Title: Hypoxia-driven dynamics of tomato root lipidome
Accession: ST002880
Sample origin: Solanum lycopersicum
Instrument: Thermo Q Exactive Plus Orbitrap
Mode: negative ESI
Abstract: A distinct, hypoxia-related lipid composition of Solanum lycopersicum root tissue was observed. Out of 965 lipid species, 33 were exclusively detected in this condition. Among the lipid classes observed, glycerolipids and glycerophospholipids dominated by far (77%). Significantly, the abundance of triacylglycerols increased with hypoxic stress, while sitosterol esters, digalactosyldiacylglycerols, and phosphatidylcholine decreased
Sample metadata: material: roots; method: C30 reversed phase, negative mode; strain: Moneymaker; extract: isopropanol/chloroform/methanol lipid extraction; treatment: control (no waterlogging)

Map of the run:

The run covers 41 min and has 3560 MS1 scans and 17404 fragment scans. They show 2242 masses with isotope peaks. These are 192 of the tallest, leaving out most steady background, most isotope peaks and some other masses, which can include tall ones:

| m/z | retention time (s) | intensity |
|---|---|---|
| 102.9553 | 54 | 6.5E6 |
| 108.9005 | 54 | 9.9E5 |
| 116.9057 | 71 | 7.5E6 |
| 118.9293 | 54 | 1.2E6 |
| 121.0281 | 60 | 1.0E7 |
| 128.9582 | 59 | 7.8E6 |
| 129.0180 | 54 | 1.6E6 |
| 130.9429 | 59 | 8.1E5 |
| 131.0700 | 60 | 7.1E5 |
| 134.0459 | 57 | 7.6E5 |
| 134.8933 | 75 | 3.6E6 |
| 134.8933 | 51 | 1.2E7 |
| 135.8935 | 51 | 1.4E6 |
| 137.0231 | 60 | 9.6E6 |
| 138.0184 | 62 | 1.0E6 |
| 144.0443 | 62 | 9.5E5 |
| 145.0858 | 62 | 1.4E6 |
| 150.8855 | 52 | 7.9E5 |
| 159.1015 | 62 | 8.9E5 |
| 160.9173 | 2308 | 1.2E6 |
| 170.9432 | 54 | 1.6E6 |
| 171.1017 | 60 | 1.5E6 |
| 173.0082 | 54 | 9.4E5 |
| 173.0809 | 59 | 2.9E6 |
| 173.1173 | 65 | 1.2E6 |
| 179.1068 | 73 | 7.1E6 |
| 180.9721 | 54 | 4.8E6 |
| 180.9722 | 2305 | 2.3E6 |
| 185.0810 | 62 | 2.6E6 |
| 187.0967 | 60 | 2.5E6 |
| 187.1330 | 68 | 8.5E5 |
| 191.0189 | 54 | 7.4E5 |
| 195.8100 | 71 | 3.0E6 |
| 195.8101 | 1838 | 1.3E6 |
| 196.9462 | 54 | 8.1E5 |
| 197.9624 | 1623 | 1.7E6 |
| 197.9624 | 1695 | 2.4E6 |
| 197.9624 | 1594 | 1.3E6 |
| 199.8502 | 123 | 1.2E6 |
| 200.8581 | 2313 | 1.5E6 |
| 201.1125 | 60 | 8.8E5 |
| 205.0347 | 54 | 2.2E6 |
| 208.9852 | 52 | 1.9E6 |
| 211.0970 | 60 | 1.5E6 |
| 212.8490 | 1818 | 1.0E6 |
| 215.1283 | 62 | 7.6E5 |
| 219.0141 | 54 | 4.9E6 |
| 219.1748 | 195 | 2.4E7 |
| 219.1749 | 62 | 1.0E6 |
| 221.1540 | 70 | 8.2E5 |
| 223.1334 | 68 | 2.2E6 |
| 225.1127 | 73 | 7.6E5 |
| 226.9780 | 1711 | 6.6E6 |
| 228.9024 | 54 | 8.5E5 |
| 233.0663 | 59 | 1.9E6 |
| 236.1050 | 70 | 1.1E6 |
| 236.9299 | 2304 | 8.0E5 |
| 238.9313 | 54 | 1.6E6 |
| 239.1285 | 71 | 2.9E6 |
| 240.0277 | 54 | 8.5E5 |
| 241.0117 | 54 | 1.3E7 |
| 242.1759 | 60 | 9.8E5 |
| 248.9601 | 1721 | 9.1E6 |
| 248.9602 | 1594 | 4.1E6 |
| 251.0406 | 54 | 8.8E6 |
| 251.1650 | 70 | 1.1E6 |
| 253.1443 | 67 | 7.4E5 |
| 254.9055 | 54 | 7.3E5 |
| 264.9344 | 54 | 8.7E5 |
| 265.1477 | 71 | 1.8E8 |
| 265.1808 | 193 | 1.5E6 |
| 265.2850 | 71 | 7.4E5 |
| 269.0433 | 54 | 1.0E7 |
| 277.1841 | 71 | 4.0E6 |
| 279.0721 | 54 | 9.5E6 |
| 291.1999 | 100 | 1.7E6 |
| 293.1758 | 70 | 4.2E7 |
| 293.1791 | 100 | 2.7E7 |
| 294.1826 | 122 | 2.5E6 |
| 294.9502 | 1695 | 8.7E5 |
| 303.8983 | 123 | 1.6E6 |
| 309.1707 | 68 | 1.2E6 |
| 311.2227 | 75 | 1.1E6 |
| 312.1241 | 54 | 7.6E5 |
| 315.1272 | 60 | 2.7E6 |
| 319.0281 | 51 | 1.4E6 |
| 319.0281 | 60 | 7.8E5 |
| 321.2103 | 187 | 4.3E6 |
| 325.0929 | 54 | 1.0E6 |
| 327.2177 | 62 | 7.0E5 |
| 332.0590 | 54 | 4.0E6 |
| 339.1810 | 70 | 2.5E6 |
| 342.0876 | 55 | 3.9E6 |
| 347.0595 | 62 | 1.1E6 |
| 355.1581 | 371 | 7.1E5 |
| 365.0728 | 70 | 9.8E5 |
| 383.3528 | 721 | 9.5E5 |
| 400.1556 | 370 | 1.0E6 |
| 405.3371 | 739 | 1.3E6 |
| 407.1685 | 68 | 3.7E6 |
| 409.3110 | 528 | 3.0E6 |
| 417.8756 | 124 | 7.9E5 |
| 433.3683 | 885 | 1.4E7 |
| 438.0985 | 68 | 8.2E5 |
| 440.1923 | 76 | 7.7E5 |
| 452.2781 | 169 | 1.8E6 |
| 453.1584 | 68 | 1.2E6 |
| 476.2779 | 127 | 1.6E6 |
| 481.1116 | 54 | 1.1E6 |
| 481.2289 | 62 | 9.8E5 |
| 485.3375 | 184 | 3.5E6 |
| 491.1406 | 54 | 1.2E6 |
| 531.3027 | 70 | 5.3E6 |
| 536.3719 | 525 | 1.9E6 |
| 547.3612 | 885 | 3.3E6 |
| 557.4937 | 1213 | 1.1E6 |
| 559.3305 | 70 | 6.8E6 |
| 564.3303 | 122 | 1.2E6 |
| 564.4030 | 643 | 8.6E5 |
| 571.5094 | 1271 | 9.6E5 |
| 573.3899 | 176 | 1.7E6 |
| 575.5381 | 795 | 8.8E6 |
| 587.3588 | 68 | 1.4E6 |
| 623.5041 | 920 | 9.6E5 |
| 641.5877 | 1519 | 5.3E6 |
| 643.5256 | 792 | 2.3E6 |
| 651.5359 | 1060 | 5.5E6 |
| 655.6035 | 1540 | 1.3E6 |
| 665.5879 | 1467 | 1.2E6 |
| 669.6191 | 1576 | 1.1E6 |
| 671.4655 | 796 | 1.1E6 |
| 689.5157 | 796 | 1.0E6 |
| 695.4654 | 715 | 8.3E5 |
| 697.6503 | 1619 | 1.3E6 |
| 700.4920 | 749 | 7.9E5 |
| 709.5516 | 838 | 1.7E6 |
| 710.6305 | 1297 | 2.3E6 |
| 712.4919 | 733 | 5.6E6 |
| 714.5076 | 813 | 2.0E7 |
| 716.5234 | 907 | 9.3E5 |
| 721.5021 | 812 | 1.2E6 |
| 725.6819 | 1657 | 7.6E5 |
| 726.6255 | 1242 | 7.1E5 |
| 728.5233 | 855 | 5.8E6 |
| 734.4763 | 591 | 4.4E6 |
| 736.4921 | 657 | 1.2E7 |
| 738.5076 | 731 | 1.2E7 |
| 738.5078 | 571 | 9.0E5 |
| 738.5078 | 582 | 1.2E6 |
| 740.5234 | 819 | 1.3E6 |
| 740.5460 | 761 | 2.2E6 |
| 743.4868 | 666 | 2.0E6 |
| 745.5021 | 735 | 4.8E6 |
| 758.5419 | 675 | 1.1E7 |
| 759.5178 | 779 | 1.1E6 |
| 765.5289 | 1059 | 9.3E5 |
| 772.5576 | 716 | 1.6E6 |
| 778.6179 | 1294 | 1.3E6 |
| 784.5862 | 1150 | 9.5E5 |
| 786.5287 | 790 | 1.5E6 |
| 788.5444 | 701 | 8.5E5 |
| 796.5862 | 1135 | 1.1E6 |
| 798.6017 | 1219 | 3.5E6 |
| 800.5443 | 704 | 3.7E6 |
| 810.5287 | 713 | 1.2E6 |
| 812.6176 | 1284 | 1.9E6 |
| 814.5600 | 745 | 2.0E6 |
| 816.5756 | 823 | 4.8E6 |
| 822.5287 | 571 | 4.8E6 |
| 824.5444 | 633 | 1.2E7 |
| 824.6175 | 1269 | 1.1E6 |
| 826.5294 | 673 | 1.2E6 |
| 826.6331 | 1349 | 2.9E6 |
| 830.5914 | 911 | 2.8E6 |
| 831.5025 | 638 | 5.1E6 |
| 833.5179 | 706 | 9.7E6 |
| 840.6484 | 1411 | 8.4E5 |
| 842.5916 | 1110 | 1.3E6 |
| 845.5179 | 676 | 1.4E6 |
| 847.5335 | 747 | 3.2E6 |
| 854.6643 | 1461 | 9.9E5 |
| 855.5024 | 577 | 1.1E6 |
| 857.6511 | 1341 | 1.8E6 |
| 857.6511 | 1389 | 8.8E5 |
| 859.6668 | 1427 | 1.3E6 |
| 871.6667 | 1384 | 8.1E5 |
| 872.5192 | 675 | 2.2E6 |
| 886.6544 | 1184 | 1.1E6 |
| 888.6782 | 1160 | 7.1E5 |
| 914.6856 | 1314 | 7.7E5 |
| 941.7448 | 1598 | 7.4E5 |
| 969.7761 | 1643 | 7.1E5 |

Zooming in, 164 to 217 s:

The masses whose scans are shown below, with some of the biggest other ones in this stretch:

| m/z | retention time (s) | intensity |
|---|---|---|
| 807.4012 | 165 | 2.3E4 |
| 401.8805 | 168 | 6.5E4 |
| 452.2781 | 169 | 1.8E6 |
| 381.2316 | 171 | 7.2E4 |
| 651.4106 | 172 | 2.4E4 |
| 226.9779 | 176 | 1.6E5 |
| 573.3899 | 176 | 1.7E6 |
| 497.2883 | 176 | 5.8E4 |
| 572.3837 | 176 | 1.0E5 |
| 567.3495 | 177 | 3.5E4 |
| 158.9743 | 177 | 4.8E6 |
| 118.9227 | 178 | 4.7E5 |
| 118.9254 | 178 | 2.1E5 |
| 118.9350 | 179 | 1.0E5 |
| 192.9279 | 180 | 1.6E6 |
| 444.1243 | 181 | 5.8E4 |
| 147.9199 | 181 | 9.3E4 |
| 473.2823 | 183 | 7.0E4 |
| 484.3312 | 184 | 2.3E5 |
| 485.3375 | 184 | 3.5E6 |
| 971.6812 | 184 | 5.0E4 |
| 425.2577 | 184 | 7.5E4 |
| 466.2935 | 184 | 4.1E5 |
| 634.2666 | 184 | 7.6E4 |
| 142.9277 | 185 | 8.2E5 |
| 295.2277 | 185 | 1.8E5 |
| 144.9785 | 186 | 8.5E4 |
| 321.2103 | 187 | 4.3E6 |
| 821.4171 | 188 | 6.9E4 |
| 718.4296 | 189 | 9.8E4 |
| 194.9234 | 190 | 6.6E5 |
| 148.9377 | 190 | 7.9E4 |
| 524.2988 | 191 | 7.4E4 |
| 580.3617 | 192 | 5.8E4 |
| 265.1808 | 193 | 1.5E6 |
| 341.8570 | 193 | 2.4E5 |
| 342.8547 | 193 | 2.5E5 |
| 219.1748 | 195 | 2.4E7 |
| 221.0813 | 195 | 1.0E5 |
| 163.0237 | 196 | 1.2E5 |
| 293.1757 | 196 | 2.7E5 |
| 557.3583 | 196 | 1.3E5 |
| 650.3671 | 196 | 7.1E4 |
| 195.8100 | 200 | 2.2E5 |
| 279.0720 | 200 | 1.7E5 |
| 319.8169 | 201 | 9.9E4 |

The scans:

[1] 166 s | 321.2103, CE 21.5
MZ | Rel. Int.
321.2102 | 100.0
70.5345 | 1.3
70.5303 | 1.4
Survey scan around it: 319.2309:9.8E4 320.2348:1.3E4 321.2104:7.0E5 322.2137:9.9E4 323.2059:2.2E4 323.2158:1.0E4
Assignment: Tentative composition C16H33O4S-. This scan alone may not settle the call.

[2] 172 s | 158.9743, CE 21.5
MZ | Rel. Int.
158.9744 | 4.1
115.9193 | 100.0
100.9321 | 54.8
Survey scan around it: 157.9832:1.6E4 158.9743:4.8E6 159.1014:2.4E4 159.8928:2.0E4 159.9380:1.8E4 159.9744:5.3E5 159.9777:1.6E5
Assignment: Reads as inorganic or metal-containing ion. Confidence 0.80.

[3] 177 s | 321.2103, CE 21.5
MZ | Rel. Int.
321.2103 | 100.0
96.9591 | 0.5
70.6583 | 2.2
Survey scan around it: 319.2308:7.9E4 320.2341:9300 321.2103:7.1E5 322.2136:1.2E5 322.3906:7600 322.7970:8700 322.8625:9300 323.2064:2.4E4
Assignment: Tentative composition C16H33O4S-. This scan alone may not settle the call.

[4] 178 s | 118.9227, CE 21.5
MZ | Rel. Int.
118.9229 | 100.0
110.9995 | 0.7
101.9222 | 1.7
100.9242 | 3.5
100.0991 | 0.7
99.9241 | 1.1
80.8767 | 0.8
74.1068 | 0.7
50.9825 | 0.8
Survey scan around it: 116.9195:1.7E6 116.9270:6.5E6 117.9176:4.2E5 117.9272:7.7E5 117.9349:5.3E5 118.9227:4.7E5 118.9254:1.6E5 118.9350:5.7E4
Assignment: Reads as inorganic or metal-containing ion. Confidence 0.80.

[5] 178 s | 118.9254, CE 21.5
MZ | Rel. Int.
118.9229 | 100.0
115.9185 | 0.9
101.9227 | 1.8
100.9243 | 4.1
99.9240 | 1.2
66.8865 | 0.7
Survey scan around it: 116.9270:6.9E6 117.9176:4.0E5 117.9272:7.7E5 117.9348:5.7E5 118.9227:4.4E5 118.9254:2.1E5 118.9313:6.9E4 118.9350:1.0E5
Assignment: Reads as inorganic or metal-containing ion. Confidence 0.80.

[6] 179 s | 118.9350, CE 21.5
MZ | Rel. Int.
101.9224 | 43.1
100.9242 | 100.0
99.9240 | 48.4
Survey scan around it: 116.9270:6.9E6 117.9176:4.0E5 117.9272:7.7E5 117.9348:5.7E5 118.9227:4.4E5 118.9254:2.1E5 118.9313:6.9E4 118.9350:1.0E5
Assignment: Reads as inorganic or metal-containing ion. This scan alone may not settle the call. Confidence 0.78. The spectrum may be mixed.

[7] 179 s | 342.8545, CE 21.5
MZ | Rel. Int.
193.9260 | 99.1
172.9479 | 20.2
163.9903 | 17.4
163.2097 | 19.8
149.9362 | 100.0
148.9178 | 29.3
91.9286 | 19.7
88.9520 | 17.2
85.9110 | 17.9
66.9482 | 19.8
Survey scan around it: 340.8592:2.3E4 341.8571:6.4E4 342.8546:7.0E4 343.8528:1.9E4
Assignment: Reads as inorganic or metal-containing ion. Confidence 0.80.

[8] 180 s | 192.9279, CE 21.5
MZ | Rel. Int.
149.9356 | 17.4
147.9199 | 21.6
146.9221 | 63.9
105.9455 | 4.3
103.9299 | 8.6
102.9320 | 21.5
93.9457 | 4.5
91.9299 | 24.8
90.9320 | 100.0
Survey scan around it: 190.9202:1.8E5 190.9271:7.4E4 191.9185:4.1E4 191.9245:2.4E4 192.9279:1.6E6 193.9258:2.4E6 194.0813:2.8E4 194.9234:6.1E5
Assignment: Reads as inorganic or metal-containing ion. Confidence 0.80.

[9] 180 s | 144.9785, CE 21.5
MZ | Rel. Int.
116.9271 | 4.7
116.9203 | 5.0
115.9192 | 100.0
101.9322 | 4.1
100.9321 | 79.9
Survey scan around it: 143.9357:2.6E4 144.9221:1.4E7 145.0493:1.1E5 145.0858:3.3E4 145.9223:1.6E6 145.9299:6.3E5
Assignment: Reads as inorganic or metal-containing ion. Confidence 0.80. The spectrum may be mixed.

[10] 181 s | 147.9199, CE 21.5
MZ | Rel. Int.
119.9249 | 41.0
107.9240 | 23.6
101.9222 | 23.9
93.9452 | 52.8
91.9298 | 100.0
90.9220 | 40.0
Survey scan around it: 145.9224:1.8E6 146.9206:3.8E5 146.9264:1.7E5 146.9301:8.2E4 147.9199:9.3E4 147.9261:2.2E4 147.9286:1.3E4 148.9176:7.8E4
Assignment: Reads as inorganic or metal-containing ion. Confidence 0.80.

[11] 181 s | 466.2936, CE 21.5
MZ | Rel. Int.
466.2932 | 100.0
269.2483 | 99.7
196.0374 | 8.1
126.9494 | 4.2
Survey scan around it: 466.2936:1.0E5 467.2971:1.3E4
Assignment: lysophosphatidylethanolamine; LPE 17:0; C22H46NO7P; [M-H]-. Branching and the place of the chain on the backbone are not determined.
Peaks: 466.2932: C22H45NO7P- precursor; 269.2483: C17H33O2-; 196.0374: C5H11NO5P-

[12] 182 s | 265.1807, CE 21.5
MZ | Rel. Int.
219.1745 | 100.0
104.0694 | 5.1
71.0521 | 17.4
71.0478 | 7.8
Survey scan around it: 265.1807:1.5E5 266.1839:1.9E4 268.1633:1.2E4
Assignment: The ion is C16H25O3-. Confidence 0.99.
Peaks: 219.1745: C15H23O-

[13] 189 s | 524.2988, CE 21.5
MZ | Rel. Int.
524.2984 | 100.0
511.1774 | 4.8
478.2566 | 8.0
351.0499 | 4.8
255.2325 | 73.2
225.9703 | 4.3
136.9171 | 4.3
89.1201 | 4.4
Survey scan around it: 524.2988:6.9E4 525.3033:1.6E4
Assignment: The ion is C24H47NO9P-. This scan alone may not settle the call. Confidence 0.93.
Peaks: 524.2984: C24H47NO9P- precursor; 478.2566: C22H41NO8P-; 255.2325: C16H31O2-

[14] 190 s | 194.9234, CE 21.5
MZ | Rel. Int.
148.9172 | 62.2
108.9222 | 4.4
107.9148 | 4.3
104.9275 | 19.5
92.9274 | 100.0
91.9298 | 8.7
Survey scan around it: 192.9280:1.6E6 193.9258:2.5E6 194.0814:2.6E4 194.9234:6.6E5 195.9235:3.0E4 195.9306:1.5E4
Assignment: Reads as inorganic or metal-containing ion. Confidence 0.80.

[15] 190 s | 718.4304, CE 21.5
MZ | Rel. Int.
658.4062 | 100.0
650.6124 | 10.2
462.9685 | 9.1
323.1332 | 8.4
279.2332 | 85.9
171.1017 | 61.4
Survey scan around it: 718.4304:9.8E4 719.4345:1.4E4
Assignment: Tentative composition C36H65NO11P-.
Peaks: 658.4062: C34H61NO9P-; 279.2332: C18H31O2-; 171.1017: C9H15O3-

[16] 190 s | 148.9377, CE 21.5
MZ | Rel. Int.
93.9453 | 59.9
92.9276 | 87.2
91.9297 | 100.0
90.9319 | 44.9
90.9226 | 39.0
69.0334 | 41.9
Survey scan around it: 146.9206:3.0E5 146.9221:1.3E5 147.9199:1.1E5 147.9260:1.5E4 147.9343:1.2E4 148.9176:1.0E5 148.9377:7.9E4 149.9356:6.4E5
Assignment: Reads as inorganic or metal-containing ion. Confidence 0.80. The spectrum may be mixed.

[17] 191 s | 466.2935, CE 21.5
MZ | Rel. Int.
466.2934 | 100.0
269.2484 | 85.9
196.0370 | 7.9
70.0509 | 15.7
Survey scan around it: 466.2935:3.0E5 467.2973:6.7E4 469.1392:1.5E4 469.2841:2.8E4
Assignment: Lipid: LPE 17:0 (C22H46NO7P, [M-H]-).
Peaks: 466.2934: C22H45NO7P- precursor; 269.2484: C17H33O2-; 196.0370: C5H11NO5P-

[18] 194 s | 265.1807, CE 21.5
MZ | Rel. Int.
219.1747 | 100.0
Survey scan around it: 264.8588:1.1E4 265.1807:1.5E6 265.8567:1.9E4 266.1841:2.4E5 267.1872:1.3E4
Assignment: The ion is C16H25O3-. This scan alone may not settle the call. Confidence 0.97.
Peaks: 219.1747: C15H23O-

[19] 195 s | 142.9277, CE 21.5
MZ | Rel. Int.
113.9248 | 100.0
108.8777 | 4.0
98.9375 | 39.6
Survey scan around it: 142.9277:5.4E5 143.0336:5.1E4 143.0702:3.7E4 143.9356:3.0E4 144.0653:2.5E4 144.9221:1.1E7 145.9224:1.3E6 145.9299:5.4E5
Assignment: Reads as inorganic or metal-containing ion. This scan alone may not settle the call. Confidence 0.78.

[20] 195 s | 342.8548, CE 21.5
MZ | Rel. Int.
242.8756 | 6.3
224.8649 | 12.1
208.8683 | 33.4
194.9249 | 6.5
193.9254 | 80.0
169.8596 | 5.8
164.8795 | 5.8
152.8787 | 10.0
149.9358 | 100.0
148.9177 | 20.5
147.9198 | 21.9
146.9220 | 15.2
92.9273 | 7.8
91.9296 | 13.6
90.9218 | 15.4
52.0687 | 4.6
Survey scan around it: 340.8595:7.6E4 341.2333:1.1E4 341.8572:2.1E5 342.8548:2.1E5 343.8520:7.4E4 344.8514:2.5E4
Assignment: Reads as inorganic or metal-containing ion. Confidence 0.80.

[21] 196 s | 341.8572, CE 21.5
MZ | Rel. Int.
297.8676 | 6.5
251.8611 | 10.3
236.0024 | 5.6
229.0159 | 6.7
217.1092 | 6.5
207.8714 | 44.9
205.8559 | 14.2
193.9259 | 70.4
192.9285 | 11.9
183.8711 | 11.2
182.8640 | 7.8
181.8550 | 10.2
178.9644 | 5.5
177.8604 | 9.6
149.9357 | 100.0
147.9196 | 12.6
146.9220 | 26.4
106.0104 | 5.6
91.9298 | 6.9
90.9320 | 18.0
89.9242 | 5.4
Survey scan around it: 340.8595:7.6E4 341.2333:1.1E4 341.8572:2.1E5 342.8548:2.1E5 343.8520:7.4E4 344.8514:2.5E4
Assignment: Reads as inorganic or metal-containing ion. Confidence 0.80.

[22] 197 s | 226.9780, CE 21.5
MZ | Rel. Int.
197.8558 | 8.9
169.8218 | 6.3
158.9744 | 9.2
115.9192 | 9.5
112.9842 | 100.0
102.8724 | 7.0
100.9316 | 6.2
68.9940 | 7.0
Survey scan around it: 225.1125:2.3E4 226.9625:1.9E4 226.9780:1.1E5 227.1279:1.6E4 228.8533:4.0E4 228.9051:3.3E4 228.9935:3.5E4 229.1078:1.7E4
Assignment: Reads as inorganic or metal-containing ion. This scan alone may not settle the call. Confidence 0.78.

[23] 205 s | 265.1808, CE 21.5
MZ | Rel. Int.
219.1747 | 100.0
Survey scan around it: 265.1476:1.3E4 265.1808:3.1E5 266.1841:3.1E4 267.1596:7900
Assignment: The ion is C16H25O3-. Confidence 0.99.
Peaks: 219.1747: C15H23O-

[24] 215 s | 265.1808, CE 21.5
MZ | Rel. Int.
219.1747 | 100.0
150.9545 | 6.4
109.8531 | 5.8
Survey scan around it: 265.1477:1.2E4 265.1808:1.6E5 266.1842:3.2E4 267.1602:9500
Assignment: The ion is C16H25O3-. Confidence 0.99.
Peaks: 219.1747: C15H23O-

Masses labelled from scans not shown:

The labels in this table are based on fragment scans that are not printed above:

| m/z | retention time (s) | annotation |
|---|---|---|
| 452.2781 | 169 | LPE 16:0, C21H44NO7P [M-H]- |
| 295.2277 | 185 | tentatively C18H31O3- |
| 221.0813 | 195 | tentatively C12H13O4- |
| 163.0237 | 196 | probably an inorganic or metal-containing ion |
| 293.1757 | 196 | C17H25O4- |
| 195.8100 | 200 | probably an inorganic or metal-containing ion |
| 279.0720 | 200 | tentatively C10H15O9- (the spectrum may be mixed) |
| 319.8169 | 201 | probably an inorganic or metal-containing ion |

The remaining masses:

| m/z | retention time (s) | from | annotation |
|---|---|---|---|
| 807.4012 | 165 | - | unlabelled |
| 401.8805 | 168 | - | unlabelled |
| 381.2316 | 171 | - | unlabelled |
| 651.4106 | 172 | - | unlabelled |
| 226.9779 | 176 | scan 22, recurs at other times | probably an inorganic or metal-containing ion (perhaps background, or a peak's tail) |
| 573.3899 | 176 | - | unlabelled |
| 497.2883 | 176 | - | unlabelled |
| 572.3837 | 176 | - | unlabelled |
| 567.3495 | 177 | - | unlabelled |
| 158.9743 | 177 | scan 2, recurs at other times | probably an inorganic or metal-containing ion (perhaps background, or a peak's tail) |
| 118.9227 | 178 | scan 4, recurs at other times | probably an inorganic or metal-containing ion (perhaps background, or a peak's tail) |
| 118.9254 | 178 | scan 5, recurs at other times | probably an inorganic or metal-containing ion (perhaps background, or a peak's tail) |
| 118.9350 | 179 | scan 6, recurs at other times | probably an inorganic or metal-containing ion (perhaps background, or a peak's tail) |
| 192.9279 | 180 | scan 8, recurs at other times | probably an inorganic or metal-containing ion (perhaps background, or a peak's tail) |
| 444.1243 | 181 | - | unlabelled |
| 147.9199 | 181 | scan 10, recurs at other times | probably an inorganic or metal-containing ion (perhaps background, or a peak's tail) |
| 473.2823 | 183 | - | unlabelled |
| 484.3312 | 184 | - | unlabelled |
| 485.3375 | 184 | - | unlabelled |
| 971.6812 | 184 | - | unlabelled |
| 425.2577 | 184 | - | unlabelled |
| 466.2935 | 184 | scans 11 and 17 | LPE 17:0, C22H46NO7P [M-H]- |
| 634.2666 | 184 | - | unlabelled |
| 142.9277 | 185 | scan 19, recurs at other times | probably an inorganic or metal-containing ion (perhaps background, or a peak's tail) |
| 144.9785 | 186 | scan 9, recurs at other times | probably an inorganic or metal-containing ion (perhaps background, or a peak's tail) |
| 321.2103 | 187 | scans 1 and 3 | tentatively C16H33O4S- |
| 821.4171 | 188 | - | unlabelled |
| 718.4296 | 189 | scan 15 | tentatively C36H65NO11P- |
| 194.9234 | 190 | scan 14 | probably an inorganic or metal-containing ion |
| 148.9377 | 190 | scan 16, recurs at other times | probably an inorganic or metal-containing ion (perhaps background, or a peak's tail) |
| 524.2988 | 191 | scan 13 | probably C24H47NO9P- |
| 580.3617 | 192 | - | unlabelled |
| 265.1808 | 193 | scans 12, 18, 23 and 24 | C16H25O3- |
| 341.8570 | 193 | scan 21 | probably an inorganic or metal-containing ion |
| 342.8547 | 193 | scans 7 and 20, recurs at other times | probably an inorganic or metal-containing ion (perhaps background, or a peak's tail) |
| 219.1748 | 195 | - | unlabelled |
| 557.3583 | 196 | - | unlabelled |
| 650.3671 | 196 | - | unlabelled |